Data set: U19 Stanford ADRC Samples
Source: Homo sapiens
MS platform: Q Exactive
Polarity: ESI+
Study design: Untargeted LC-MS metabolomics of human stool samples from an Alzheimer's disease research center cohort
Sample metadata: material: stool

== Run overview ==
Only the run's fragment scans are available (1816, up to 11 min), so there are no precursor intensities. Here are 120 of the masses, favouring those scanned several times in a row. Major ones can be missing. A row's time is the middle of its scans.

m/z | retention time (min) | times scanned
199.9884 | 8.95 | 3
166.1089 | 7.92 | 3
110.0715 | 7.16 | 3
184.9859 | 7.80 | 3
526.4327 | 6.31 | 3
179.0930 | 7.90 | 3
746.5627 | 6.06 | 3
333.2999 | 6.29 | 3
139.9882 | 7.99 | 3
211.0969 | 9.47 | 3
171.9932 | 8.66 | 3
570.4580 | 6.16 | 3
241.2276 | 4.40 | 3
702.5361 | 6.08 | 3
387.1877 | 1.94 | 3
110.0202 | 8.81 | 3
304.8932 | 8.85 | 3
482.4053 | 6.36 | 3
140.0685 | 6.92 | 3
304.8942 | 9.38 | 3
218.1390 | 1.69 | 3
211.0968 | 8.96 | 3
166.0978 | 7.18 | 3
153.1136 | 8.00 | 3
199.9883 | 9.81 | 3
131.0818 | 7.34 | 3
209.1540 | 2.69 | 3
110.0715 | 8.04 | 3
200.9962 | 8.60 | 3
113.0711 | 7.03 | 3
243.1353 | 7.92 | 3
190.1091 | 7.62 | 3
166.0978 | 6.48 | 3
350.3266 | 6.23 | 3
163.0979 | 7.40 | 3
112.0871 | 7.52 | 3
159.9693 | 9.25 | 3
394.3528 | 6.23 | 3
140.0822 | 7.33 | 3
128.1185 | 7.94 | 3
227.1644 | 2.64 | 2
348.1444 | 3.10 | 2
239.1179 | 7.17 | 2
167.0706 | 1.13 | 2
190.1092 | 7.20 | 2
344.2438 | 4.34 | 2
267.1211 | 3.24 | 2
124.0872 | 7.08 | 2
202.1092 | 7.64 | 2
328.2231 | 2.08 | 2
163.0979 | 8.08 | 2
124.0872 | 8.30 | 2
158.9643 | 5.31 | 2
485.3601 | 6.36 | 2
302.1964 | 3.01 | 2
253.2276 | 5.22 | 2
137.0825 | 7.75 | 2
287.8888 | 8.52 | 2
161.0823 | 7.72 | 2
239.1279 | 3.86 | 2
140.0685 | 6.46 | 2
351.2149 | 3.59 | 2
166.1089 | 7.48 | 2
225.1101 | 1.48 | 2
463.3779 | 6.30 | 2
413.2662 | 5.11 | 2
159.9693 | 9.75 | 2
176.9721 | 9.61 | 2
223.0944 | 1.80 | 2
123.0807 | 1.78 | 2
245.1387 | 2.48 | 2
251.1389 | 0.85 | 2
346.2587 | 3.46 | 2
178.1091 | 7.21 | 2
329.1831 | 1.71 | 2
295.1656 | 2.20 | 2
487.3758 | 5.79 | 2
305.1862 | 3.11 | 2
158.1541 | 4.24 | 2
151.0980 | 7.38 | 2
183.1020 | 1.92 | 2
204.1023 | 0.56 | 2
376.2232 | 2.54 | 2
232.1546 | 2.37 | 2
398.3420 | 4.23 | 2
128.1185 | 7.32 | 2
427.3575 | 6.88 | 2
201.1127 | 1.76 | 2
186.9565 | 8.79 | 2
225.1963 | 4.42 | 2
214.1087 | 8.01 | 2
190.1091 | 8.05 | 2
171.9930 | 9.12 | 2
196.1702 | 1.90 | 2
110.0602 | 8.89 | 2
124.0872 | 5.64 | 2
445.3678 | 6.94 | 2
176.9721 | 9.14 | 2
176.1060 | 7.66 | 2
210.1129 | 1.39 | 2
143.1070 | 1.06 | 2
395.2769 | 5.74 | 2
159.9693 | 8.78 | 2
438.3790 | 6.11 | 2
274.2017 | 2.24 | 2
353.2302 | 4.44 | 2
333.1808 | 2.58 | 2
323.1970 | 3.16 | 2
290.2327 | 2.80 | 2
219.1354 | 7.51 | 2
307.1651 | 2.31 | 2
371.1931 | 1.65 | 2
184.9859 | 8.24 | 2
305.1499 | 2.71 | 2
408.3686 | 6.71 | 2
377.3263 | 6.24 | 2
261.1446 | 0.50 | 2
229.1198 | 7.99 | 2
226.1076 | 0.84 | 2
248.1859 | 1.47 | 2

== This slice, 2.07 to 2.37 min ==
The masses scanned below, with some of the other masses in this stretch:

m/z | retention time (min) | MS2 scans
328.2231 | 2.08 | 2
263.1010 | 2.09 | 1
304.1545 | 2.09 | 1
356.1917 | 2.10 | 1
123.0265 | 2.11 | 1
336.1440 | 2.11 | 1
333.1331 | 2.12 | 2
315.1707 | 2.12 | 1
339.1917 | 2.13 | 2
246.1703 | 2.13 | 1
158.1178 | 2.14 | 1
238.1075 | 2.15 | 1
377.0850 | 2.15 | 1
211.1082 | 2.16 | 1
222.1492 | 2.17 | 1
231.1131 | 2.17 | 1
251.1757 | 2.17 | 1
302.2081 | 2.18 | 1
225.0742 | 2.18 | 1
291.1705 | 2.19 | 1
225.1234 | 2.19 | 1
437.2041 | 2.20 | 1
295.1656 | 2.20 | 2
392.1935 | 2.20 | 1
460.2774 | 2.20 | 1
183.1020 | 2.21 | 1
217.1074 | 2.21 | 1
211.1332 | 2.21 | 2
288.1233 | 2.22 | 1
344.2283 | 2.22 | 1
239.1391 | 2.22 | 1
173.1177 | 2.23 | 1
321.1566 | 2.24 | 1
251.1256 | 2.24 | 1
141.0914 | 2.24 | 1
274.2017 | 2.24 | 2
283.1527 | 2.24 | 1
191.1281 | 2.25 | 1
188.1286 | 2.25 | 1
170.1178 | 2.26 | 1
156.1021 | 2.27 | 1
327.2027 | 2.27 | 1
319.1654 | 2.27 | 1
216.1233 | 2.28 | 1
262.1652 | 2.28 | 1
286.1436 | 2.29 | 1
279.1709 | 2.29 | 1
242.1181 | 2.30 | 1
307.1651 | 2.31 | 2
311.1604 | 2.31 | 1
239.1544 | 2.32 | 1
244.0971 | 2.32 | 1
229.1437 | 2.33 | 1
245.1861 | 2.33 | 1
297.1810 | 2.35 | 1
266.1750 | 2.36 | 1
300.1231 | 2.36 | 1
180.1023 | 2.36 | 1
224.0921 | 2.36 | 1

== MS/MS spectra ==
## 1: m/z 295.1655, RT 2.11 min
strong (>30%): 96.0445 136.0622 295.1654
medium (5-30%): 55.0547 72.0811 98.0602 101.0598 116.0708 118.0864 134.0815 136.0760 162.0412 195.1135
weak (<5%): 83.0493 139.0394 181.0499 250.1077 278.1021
Composition C15H23N2O4+; not identified further. (p = 1.00).
Peak assignments:
  55.0547: C4H7+
  72.0811: C4H10N+
  83.0493: C5H7O+
  96.0445: C5H6NO+
  98.0602: C5H8NO+
  101.0598: C5H9O2+
  116.0708: C5H10NO2+
  118.0864: C5H12NO2+
  134.0815: C5H12NO3+
  136.0760: C8H10NO+
  139.0394: C7H7O3+
  181.0499: C9H9O4+
  195.1135: C10H15N2O2+
  250.1077: C13H16NO4+
  295.1654: C15H23N2O4+ (precursor)

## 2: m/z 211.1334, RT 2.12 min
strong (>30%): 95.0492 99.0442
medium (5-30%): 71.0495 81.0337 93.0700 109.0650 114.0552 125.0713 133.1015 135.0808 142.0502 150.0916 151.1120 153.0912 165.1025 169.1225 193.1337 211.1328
Likely formula C12H18O3 ([M+H]+, ion C12H19O3+). (p = 0.87).
Peak assignments:
  71.0495: C4H7O+
  81.0337: C5H5O+
  93.0700: C7H9+
  95.0492: C6H7O+
  99.0442: C5H7O2+
  109.0650: C7H9O+
  133.1015: C10H13+
  135.0808: C9H11O+
  151.1120: C10H15O+
  153.0912: C9H13O2+
  169.1225: C10H17O2+
  211.1328: C12H19O3+ (precursor)

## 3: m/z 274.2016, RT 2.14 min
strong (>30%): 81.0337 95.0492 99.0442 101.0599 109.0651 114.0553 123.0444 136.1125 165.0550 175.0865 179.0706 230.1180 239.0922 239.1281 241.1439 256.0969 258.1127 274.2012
Best ion formula, uncertain: C14H28NO4+. (p = 0.63).
Peak assignments:
  81.0337: C5H5O+
  95.0492: C6H7O+
  99.0442: C5H7O2+
  101.0599: C5H9O2+
  109.0651: C7H9O+
  114.0553: C5H8NO2+
  123.0444: C7H7O2+
  136.1125: C9H14N+
  274.2012: C14H28NO4+ (precursor)

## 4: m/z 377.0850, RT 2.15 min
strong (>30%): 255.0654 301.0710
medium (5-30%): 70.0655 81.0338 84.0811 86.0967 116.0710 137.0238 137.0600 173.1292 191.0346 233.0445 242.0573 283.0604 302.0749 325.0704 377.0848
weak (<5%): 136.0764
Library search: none. No formula scored well. Small ions: 116.0710 C5H10NO2+, 86.0967 C5H12N+, 84.0811 C5H10N+, 81.0338 C5H5O+, 70.0655 C4H8N+.

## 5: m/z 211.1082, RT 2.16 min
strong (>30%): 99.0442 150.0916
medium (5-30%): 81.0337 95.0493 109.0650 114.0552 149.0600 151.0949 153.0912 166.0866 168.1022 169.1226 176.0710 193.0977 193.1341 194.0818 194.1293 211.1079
Likely formula C10H14N2O3 ([M+H]+, ion C10H15N2O3+). (p = 0.91).
Peak assignments:
  81.0337: C5H5O+
  95.0493: C6H7O+
  99.0442: C5H7O2+
  109.0650: C7H9O+
  114.0552: C5H8NO2+
  149.0600: C9H9O2+
  150.0916: C9H12NO+
  153.0912: C9H13O2+
  166.0866: C9H12NO2+
  168.1022: C9H14NO2+
  176.0710: C10H10NO2+
  193.0977: C10H13N2O2+
  194.0818: C10H12NO3+
  211.1079: C10H15N2O3+ (precursor)

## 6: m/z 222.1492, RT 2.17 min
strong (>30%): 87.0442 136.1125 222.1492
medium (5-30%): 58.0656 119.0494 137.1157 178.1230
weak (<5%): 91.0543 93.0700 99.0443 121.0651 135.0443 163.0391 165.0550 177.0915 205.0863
Composition C13H20NO2+; not identified further. (p = 0.99).
Peak assignments:
  58.0656: C3H8N+
  87.0442: C4H7O2+
  91.0543: C7H7+
  119.0494: C8H7O+
  136.1125: C9H14N+
  178.1230: C11H16NO+
  222.1492: C13H20NO2+ (precursor)

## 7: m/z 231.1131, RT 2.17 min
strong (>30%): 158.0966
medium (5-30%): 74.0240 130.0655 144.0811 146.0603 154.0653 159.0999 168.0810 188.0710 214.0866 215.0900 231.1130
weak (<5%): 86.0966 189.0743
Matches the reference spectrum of Tetrahydroharman-3-carboxylic acid. Formula C13H14N2O2, ion [M+H]+, structure CC1NC(C(=O)O)Cc2c1[nH]c1ccccc21. Compound class: Alkaloids and derivatives / Harmala alkaloids.
Peak assignments:
  74.0240: C2H4NO2+
  130.0655: C9H8N+ indolylmethyl (quinolinium)
  144.0811: C10H10N+
  146.0603: C9H8NO+
  154.0653: C11H8N+
  158.0966: C11H12N+
  168.0810: C12H10N+
  188.0710: C11H10NO2+
  214.0866: C13H12NO2+
  231.1130: C13H15N2O2+ (precursor)

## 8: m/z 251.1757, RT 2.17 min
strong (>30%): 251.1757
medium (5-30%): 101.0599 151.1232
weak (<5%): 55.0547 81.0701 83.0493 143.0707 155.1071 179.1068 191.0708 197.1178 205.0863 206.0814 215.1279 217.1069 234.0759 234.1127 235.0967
Best ion formula, uncertain: C14H23N2O2+. (p = 0.84).
Peak assignments:
  55.0547: C4H7+
  81.0701: C6H9+
  83.0493: C5H7O+
  101.0599: C5H9O2+
  151.1232: C9H15N2+
  155.1071: C9H15O2+
  179.1068: C11H15O2+
  251.1757: C14H23N2O2+ (precursor)

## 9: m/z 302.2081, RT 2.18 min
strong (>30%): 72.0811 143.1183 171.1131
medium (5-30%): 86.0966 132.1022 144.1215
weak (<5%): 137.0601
Likely formula C14H27N3O4 ([M+H]+, ion C14H28N3O4+). (p = 0.98).
Structure candidates for C14H27N3O4 [M+H]+, most likely first:
  Ala-Val-Ile, CCC(C)C(NC(=O)C(NC(=O)C(C)N)C(C)C)C(=O)O (18%)
  Ala-Val-Leu, CC(C)CC(NC(=O)C(NC(=O)C(C)N)C(C)C)C(=O)O (12%)
  not listed (70%)
Peak assignments:
  72.0811: C4H10N+
  86.0966: C5H12N+
  132.1022: C6H14NO2+
  137.0601: C8H9O2+
  143.1183: C7H15N2O+
  171.1131: C8H15N2O2+

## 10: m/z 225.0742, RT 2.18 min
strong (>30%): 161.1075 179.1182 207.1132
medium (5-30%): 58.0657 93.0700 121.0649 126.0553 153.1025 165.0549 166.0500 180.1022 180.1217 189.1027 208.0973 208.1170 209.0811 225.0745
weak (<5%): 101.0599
Best ion formula, uncertain: C9H14NaO5+. This scan alone may not settle the call. Some main peaks are unassigned, so the spectrum may be mixed.

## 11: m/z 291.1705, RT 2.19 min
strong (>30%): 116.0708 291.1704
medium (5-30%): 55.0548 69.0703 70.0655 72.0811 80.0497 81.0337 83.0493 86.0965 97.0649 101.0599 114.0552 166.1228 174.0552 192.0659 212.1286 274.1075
Best ion formula, uncertain: C16H23N2O3+. (p = 0.82).
Structure candidates for C16H23N2O3 [M]+, most likely first:
  O=C(O)C1CCCN1C(=O)CCCCC[n+]1ccccc1 (in silico) (15%)
  not listed (85%)
Peak assignments:
  55.0548: C4H7+
  69.0703: C5H9+
  70.0655: C4H8N+
  72.0811: C4H10N+
  80.0497: C5H6N+
  81.0337: C5H5O+
  83.0493: C5H7O+
  86.0965: C5H12N+
  97.0649: C6H9O+
  101.0599: C5H9O2+
  114.0552: C5H8NO2+
  116.0708: C5H10NO2+
  166.1228: C10H16NO+
  174.0552: C10H8NO2+
  192.0659: C10H10NO3+
  212.1286: C11H18NO3+
  291.1704: C16H23N2O3+ (precursor)

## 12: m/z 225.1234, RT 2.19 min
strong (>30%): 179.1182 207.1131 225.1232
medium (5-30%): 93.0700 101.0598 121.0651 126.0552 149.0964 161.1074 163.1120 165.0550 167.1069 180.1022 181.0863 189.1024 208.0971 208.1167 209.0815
Composition C11H17N2O3+; not identified further. (p = 0.99).
Peak assignments:
  93.0700: C7H9+
  101.0598: C5H9O2+
  121.0651: C8H9O+
  126.0552: C6H8NO2+
  149.0964: C10H13O+
  161.1074: C10H13N2+
  165.0550: C9H9O3+
  167.1069: C10H15O2+
  179.1182: C10H15N2O+
  180.1022: C10H14NO2+
  181.0863: C10H13O3+
  189.1024: C11H13N2O+
  207.1131: C11H15N2O2+
  208.0971: C11H14NO3+
  225.1232: C11H17N2O3+ (precursor)

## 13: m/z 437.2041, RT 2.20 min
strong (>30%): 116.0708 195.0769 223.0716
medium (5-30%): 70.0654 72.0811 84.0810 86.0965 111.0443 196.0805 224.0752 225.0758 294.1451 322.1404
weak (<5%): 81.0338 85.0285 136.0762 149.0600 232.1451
Best ion formula, uncertain: C20H29N4O7+. This spectrum alone may not be enough to confirm it. (p = 0.53).
Peak assignments:
  70.0654: C4H8N+
  72.0811: C4H10N+
  81.0338: C5H5O+
  84.0810: C5H10N+
  86.0965: C5H12N+
  111.0443: C6H7O2+
  116.0708: C5H10NO2+
  136.0762: C8H10NO+
  149.0600: C9H9O2+
  195.0769: C9H11N2O3+
  223.0716: C10H11N2O4+
  232.1451: C13H18N3O+
  294.1451: C14H20N3O4+
  322.1404: C15H20N3O5+

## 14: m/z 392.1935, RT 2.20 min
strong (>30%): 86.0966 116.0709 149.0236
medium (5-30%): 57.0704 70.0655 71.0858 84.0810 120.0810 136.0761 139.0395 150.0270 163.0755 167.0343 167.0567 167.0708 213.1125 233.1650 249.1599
Best ion formula, uncertain: C17H30NO9+. (p = 0.78).
Peak assignments:
  57.0704: C4H9+
  71.0858: C5H11+
  139.0395: C7H7O3+
  149.0236: C8H5O3+
  163.0755: C10H11O2+
  167.0343: C8H7O4+
  167.0708: C9H11O3+
  213.1125: C11H17O4+

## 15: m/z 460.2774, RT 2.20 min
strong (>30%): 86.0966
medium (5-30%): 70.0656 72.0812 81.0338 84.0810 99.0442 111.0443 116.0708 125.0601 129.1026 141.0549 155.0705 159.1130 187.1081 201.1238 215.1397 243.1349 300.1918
Best ion formula, uncertain: C20H38N5O7+. (p = 0.68).
Peak assignments:
  70.0656: C4H8N+
  72.0812: C4H10N+
  81.0338: C5H5O+
  84.0810: C5H10N+
  86.0966: C5H12N+
  99.0442: C5H7O2+
  111.0443: C6H7O2+
  116.0708: C5H10NO2+
  125.0601: C7H9O2+
  129.1026: C6H13N2O+
  141.0549: C7H9O3+
  155.0705: C8H11O3+
  159.1130: C7H15N2O2+
  187.1081: C8H15N2O3+
  201.1238: C9H17N2O3+
  215.1397: C10H19N2O3+
  243.1349: C11H19N2O4+
  300.1918: C14H26N3O4+

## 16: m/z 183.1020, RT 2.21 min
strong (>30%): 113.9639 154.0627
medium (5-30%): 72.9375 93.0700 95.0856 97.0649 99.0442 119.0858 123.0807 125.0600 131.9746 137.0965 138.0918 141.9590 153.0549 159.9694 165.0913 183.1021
Composition C10H15O3+; not identified further. This scan alone may not settle the call.

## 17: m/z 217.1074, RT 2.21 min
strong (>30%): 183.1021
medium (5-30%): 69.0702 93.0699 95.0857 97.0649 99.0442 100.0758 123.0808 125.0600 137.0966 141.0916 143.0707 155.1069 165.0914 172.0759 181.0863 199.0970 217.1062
Composition C10H17O5+; not identified further.

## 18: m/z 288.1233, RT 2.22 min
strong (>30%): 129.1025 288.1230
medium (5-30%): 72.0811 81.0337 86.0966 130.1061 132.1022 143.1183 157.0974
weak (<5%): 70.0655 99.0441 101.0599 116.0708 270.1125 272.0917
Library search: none. No formula scored well. Small ions: 157.0974 C7H13N2O2+, 143.1183 C7H15N2O+, 132.1022 C6H14NO2+, 129.1025 C6H13N2O+, 86.0966 C5H12N+, 81.0337 C5H5O+, 72.0811 C4H10N+. Commonly read as 86.0966 (leucine or isoleucine immonium), though other structures fit.

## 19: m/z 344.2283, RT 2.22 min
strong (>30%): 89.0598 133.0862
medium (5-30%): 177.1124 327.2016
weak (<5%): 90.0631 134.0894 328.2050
[M+NH4]+ of C14H30O8: heptaethylene glycol, OCCOCCOCCOCCOCCOCCOCCO. (p = 0.96). Likely class: Organooxygen compounds.
Structure candidates for C14H30O8 [M+NH4]+, most likely first:
  heptaethylene glycol, OCCOCCOCCOCCOCCOCCOCCO (96%)
  not listed (4%)
Peak assignments:
  89.0598: C4H9O2+ (piece *CCOCCO)
  133.0862: C6H13O3+ (piece *CCOCCOCCO)
  177.1124: C8H17O4+ (piece *CCOCCOCCOCCO)
  327.2016: C14H31O8+

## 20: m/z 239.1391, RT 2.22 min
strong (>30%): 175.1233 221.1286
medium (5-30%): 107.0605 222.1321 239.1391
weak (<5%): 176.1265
Composition C12H19N2O3+; not identified further. (p = 1.00). Likely class: Carboxylic acids and derivatives.
Peak assignments:
  107.0605: C6H7N2+
  175.1233: C11H15N2+
  221.1286: C12H17N2O2+
  239.1391: C12H19N2O3+ (precursor)

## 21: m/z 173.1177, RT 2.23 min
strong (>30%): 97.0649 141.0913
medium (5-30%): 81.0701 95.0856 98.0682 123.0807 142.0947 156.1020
Likely formula C9H16O3 ([M+H]+, ion C9H17O3+). (p = 0.96).
Structure candidates for C9H16O3 [M+H]+, most likely first:
  methyl 3-(oxan-3-yl)propanoate, COC(=O)CCC1CCCOC1 (11%)
  not listed (89%)
Peak assignments:
  81.0701: C6H9+
  95.0856: C7H11+
  97.0649: C6H9O+
  123.0807: C8H11O+
  141.0913: C8H13O2+

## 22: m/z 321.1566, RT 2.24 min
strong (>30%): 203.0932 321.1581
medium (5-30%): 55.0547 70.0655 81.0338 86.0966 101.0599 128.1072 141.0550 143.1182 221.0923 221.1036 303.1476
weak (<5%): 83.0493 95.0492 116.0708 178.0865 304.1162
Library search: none. Formula candidates: C15H21N4O4+, score 0.82. The first would be C15H20N4O4 as [M+H]+. Under C15H21N4O4+: assigned ions: 221.1036 C10H13N4O2+, 221.0923 C11H13N2O3+, 203.0932 C10H11N4O+, 178.0865 C10H12NO2+, 143.1182 C7H15N2O+, 141.0550 C7H9O3+, 128.1072 C7H14NO+, 116.0708 C5H10NO2+, 101.0599 C5H9O2+, 95.0492 C6H7O+, 86.0966 C5H12N+, 83.0493 C5H7O+, 81.0338 C5H5O+, 70.0655 C4H8N+, 55.0547 C4H7+.

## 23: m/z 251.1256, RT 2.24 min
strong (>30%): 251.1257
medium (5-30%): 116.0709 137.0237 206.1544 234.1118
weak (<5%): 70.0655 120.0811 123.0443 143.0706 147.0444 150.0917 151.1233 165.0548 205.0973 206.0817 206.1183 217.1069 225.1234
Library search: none. No formula scored well. Small ions: 143.0706 C7H11O3+, 120.0811 C8H10N+, 116.0709 C5H10NO2+, 70.0655 C4H8N+. Commonly read as 120.0811 (phenylalanine immonium), 70.0655 (proline immonium), though other structures fit.

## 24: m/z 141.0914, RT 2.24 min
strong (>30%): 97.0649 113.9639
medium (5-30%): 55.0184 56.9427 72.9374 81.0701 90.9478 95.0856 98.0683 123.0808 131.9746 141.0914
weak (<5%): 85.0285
Composition C8H13O2+; not identified further. Some main peaks are unassigned, so the spectrum may be mixed.

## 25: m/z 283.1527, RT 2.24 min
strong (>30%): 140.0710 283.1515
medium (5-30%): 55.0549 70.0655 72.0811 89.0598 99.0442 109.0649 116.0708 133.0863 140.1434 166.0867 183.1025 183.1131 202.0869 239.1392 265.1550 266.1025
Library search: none. No formula scored well. Small ions: 140.1434 C9H18N+, 133.0863 C6H13O3+, 116.0708 C5H10NO2+, 109.0649 C7H9O+, 99.0442 C5H7O2+, 89.0598 C4H9O2+, 72.0811 C4H10N+, 70.0655 C4H8N+, 55.0549 C4H7+. Commonly read as 89.0598 (polyethylene glycol unit), though other structures fit.

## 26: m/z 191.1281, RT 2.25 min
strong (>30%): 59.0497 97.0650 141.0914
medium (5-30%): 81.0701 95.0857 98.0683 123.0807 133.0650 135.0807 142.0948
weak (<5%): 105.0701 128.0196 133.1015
Likely formula C9H18O4 ([M+H]+, ion C9H19O4+). (p = 0.95).
Structure candidates for C9H18O4 [M+H]+, most likely first:
  2-(methoxymethyl)-4,6-dimethyloxane-3,5-diol, COCC1OC(C)C(O)C(C)C1O (4%)
  methyl (6S)-6,8-dihydroxyoctanoate, COC(=O)CCCCC(O)CCO (4%)
  2-(methoxymethyl)-5,6-dimethyloxane-3,4-diol, COCC1OC(C)C(C)C(O)C1O (4%)
  not listed (88%)
Peak assignments:
  59.0497: C3H7O+
  81.0701: C6H9+
  95.0857: C7H11+
  97.0650: C6H9O+
  105.0701: C8H9+
  123.0807: C8H11O+
  141.0914: C8H13O2+

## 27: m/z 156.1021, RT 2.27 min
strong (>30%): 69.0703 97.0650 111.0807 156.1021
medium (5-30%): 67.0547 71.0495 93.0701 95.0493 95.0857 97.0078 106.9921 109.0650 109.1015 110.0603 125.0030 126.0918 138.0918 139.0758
Composition C8H14NO2+; not identified further. (p = 1.00).
Peak assignments:
  67.0547: C5H7+
  69.0703: C5H9+
  71.0495: C4H7O+
  93.0701: C7H9+
  95.0493: C6H7O+
  95.0857: C7H11+
  97.0650: C6H9O+
  109.0650: C7H9O+
  110.0603: C6H8NO+
  111.0807: C7H11O+
  126.0918: C7H12NO+
  138.0918: C8H12NO+
  139.0758: C8H11O2+
  156.1021: C8H14NO2+ (precursor)

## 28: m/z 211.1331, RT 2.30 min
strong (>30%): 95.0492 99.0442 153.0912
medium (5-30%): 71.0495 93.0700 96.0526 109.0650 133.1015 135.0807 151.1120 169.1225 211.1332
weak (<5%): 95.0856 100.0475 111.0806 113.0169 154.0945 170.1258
Composition C12H19O3+; not identified further. (p = 1.00).
Peak assignments:
  71.0495: C4H7O+
  93.0700: C7H9+
  95.0492: C6H7O+
  99.0442: C5H7O2+
  109.0650: C7H9O+
  133.1015: C10H13+
  135.0807: C9H11O+
  151.1120: C10H15O+
  153.0912: C9H13O2+
  169.1225: C10H17O2+
  211.1332: C12H19O3+ (precursor)

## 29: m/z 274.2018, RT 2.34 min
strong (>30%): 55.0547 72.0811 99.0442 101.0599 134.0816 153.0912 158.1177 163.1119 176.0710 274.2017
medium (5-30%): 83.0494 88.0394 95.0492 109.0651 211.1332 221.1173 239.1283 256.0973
Best ion formula, uncertain: C14H28NO4+. This scan alone may not settle the call. (p = 0.81).
Peak assignments:
  55.0547: C4H7+
  72.0811: C4H10N+
  83.0494: C5H7O+
  88.0394: C3H6NO2+
  95.0492: C6H7O+
  99.0442: C5H7O2+
  101.0599: C5H9O2+
  109.0651: C7H9O+
  134.0816: C5H12NO3+
  158.1177: C8H16NO2+
  163.1119: C11H15O+
  211.1332: C12H19O3+
  274.2017: C14H28NO4+ (precursor)

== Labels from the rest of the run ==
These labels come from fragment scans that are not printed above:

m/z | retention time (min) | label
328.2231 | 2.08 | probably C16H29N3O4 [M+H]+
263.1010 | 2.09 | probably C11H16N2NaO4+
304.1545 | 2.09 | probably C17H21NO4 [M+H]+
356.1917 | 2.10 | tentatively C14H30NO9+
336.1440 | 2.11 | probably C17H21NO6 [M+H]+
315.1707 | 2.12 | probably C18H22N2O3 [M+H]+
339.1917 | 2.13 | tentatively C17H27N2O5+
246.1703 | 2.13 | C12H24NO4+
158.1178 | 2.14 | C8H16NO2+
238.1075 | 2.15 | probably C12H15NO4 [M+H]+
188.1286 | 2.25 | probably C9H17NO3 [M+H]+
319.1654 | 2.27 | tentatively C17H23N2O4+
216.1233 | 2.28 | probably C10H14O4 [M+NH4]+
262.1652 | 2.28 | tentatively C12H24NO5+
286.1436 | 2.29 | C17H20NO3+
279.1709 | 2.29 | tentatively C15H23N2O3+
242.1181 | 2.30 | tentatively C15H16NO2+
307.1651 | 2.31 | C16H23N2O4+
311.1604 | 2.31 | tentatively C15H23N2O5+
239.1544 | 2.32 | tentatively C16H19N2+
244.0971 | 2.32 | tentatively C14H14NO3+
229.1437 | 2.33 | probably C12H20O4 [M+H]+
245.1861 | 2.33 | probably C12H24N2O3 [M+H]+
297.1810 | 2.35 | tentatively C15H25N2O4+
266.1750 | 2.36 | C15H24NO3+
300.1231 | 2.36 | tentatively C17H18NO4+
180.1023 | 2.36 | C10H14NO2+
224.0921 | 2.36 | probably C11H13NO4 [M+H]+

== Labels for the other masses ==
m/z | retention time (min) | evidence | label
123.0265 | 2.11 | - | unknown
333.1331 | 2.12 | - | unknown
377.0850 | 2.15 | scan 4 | unknown
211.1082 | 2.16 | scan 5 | probably C10H14N2O3 [M+H]+
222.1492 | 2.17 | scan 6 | C13H20NO2+
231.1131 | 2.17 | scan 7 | putatively Tetrahydroharman-3-carboxylic acid, C13H14N2O2 [M+H]+
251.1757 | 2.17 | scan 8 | tentatively C14H23N2O2+
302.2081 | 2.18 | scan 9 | probably C14H27N3O4 [M+H]+
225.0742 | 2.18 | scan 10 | tentatively C9H14NaO5+ (the spectrum may be mixed)
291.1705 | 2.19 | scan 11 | tentatively C16H23N2O3+
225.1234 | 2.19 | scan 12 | C11H17N2O3+
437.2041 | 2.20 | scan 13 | tentatively C20H29N4O7+
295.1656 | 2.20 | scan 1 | C15H23N2O4+
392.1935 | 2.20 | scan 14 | tentatively C17H30NO9+
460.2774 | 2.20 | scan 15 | tentatively C20H38N5O7+
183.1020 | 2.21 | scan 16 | probably C10H15O3+
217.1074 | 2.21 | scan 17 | probably C10H17O5+
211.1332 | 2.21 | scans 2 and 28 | probably C12H18O3 [M+H]+
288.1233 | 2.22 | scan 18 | unknown
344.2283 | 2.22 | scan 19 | heptaethylene glycol, C14H30O8 [M+NH4]+, usually a lab contaminant
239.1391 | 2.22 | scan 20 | C12H19N2O3+
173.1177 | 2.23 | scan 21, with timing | probably [M+H-H2O]+ of the molecule that gives 191.1281 (C9H18O4)
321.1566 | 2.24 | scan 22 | unknown
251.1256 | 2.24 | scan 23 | unknown
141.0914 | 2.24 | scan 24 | probably C8H13O2+ (the spectrum may be mixed)
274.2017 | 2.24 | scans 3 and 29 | tentatively C14H28NO4+
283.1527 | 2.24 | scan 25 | unknown
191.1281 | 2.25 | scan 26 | probably C9H18O4 [M+H]+
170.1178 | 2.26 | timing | probably [M+H-H2O]+ of the molecule that gives 188.1286 (C9H17NO3)
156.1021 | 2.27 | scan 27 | C8H14NO2+
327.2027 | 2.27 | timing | probably [M+H]+ of the molecule that gives 344.2283 (heptaethylene glycol), usually a lab contaminant

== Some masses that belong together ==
- At 2.22 min, 2 masses probably come from one molecule, heptaethylene glycol (C14H30O8), usually a lab contaminant: 344.2283 [M+NH4]+ and 327.2027 [M+H]+.
- At 2.25 min, 2 masses probably come from one molecule, C9H18O4: 191.1281 [M+H]+ and 173.1177 [M+H-H2O]+.
- At 2.25 min, 2 masses probably come from one molecule, C9H17NO3: 188.1286 [M+H]+ and 170.1178 [M+H-H2O]+.